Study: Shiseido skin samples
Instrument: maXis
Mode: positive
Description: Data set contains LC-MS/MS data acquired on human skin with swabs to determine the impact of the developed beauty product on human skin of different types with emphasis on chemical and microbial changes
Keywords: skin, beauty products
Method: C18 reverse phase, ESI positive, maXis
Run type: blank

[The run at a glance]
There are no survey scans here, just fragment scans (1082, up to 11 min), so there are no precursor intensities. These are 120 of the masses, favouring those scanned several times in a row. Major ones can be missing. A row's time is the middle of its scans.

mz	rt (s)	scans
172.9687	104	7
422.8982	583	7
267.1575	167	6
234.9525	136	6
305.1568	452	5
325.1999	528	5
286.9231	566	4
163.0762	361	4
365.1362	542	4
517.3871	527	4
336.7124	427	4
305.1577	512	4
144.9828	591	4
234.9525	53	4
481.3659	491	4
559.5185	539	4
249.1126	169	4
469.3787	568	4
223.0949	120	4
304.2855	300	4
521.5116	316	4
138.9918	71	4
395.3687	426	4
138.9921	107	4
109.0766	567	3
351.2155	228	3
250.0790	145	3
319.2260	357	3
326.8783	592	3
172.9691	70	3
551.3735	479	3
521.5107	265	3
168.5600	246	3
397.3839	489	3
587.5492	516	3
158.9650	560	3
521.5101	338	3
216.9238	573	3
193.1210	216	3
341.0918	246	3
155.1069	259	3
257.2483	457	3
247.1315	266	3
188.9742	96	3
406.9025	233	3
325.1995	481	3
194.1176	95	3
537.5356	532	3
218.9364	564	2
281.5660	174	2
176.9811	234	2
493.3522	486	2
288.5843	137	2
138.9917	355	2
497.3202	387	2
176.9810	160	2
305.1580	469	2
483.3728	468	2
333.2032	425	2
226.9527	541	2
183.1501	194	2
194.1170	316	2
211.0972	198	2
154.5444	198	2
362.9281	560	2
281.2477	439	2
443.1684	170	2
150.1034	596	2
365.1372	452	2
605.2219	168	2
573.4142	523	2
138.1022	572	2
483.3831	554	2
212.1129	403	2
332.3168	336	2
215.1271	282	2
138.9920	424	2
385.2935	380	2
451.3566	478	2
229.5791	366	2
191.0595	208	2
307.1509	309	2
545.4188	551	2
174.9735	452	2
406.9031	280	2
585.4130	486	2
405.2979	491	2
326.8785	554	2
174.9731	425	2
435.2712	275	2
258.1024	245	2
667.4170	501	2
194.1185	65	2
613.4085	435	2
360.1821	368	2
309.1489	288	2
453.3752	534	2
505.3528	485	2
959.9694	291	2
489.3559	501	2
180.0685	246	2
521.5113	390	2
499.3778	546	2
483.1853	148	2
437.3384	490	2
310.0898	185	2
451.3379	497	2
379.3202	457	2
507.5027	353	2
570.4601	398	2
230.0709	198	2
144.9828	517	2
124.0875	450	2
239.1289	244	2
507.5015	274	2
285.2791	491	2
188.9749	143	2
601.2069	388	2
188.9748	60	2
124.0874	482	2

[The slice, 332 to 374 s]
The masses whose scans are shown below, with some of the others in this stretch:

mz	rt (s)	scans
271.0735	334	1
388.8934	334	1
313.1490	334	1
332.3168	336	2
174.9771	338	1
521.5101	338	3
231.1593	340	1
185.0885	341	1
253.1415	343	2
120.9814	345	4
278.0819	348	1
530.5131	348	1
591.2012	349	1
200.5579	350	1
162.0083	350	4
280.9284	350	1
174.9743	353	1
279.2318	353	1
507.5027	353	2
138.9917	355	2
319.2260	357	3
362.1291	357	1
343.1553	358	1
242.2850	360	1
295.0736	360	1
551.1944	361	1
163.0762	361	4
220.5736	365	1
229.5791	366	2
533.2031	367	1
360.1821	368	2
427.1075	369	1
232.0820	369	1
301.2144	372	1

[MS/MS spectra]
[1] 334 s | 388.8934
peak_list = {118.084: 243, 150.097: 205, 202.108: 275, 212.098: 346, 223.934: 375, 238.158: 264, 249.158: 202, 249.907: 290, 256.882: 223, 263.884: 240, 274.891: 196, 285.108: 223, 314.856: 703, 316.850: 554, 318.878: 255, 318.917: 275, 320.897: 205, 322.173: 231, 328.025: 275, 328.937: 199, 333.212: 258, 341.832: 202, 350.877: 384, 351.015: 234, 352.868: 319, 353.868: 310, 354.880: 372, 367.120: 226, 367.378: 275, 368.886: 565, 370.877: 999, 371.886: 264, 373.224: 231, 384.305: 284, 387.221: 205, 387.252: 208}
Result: Mass differences fit HF to 368.886. No confident formula. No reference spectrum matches.

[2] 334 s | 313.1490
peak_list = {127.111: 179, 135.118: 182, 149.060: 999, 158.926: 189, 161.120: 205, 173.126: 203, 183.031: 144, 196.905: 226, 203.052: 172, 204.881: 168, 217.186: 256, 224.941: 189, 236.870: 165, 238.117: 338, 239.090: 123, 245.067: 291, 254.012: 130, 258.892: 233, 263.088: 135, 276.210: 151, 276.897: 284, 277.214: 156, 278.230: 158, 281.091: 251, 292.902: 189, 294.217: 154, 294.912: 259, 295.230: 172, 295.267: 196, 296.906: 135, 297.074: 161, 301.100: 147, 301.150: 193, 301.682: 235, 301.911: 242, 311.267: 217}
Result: Mass differences fit C2H5NO2 to 238.117. No confident formula. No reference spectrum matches.

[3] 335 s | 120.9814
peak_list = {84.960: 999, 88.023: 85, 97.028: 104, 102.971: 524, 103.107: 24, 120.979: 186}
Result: Reads as calcium adduct ion (CaCH5O4+). A better scan would help confirm this. (p = 0.79)

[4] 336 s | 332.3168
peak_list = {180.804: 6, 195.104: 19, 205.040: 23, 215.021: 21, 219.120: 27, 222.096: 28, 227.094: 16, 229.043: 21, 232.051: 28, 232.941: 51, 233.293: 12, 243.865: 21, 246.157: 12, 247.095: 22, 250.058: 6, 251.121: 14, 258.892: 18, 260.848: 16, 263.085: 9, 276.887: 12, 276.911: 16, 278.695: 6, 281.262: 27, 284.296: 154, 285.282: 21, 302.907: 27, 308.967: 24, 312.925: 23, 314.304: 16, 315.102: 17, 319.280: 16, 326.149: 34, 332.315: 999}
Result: Tentative composition C19H42NO3+.

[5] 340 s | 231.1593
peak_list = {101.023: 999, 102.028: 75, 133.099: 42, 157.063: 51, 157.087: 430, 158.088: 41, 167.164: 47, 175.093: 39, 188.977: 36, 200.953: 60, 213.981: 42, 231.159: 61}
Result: Ranked ion formulas (unconfirmed): C12H23O4+ 0.24. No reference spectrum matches.

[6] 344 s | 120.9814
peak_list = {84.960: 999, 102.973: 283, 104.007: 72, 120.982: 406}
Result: Reads as calcium adduct ion (CaCH5O4+). A better scan would help confirm this. (p = 0.80)

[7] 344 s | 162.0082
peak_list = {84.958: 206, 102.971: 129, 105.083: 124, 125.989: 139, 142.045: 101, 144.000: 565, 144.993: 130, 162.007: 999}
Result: Likely inorganic or metal-containing ion. A better scan would help confirm this. (p = 0.78)

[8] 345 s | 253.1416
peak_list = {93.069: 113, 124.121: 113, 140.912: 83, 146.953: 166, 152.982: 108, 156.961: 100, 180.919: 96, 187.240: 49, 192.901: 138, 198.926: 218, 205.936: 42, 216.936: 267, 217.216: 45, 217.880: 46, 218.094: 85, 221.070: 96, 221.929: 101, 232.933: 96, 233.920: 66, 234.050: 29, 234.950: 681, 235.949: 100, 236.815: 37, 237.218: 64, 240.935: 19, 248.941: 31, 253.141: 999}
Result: The ion is C12H22NaO4+. This ion alone may not settle the call.

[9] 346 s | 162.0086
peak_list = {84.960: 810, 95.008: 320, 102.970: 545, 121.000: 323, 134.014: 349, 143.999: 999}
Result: Likely inorganic or metal-containing ion. (p = 0.80)

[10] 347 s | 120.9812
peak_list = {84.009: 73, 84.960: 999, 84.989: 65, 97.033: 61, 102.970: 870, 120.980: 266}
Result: Likely inorganic or metal-containing ion. A better scan would help confirm this. (p = 0.75)

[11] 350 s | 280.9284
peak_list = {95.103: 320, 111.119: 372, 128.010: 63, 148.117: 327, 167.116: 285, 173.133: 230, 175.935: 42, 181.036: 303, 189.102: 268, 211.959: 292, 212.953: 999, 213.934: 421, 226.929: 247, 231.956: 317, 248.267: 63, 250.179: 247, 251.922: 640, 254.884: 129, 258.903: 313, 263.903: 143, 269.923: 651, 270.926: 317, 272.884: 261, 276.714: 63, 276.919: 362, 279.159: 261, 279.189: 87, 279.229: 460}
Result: Mass differences fit NH3 to 263.903. No confident formula. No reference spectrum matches.

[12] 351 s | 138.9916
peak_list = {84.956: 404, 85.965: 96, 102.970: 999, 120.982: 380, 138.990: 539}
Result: Reads as calcium adduct ion (CaCH7O5+). (p = 0.86)

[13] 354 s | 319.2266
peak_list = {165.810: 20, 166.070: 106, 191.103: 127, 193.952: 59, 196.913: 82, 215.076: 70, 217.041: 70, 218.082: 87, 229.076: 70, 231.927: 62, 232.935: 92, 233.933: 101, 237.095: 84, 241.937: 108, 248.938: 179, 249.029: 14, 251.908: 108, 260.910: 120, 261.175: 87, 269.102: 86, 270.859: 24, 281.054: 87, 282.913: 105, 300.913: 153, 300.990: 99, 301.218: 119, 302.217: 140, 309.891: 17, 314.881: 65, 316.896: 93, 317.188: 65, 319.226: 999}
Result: Tentative composition C20H31O3+. A better scan would help confirm this. Much of the strong signal is not assigned to this ion.

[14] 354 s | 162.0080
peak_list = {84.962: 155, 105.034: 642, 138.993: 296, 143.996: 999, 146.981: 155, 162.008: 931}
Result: Likely inorganic or metal-containing ion. A better scan would help confirm this. (p = 0.75)

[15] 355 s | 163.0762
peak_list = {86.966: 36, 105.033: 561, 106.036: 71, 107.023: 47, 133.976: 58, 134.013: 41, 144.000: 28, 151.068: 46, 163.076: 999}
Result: C10H11O2+; most likely C10H10O2 as [M+H]+. No structure assigned. A better scan would help confirm this. (p = 0.81).
Peak formulas, by exact mass: 163.076 = precursor | 105.033 = C7H5O+ (loss of C3H6O)
Candidates for C10H10O2 [M+H]+, with the chance of each: Benzoylacetone, CC(=O)CC(=O)c1ccccc1: 0.30 | Allyl benzoate, C=CCOC(=O)c1ccccc1: 0.12 | 1-(7-methoxycyclohepta-1,3,4,6-tetraen-1-yl)ethanone, COC1=CC=C=CC=C1C(C)=O: 0.07 | not listed: 0.51

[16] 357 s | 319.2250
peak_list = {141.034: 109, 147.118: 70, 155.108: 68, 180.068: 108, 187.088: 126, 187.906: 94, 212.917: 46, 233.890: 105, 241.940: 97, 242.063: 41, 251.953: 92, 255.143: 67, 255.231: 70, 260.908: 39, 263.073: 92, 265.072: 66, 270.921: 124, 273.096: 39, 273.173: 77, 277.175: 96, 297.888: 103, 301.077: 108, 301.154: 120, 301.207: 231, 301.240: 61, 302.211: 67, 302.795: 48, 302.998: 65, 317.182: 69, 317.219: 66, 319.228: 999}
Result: Tentative composition C20H31O3+. A better scan would help confirm this.

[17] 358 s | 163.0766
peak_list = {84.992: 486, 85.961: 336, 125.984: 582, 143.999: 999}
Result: Tentative composition C10H11O2+. A better scan would help confirm this. Much of the strong signal is not assigned to this ion.

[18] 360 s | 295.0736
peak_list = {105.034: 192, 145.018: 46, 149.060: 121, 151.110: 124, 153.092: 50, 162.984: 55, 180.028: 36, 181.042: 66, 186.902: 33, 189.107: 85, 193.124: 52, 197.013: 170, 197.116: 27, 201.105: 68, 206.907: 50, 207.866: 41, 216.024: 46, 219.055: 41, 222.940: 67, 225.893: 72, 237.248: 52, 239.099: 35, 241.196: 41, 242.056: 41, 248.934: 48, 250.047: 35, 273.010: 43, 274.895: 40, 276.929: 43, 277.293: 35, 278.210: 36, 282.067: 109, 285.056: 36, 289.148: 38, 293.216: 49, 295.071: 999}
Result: Ranked ion formulas (unconfirmed): C13H15N2O4S+ 0.11. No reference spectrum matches.

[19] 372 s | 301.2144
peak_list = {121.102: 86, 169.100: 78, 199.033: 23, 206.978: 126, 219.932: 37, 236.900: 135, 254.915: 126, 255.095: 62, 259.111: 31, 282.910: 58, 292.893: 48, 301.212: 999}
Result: Tentative composition C18H30NaO2+. This ion alone may not settle the call.

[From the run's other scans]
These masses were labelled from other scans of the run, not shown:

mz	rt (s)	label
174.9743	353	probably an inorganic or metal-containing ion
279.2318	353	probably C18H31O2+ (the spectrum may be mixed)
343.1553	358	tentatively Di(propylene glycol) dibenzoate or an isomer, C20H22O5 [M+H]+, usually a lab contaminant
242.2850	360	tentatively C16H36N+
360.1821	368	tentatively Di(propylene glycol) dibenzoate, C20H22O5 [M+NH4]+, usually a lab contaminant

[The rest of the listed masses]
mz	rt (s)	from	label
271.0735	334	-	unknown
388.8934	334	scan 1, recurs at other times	unknown (perhaps background, or a peak's tail)
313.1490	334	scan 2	unknown
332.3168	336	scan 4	tentatively C19H42NO3+
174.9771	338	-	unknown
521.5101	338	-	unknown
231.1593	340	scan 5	unknown
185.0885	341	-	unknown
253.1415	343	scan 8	probably C12H22NaO4+
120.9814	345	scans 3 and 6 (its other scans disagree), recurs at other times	probably a calcium adduct ion (perhaps background, or a peak's tail)
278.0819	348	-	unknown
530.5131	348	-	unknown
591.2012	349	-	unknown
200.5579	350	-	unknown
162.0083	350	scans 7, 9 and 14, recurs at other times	probably an inorganic or metal-containing ion (perhaps background, or a peak's tail)
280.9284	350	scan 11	unknown
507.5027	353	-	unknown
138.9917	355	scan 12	probably a calcium adduct ion
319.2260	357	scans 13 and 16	tentatively C20H31O3+ (the spectrum may be mixed)
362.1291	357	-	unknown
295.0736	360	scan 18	unknown
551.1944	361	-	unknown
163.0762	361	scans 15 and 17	probably C10H10O2 [M+H]+
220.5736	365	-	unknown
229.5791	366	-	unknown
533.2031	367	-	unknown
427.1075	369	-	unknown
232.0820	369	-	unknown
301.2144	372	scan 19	tentatively C18H30NaO2+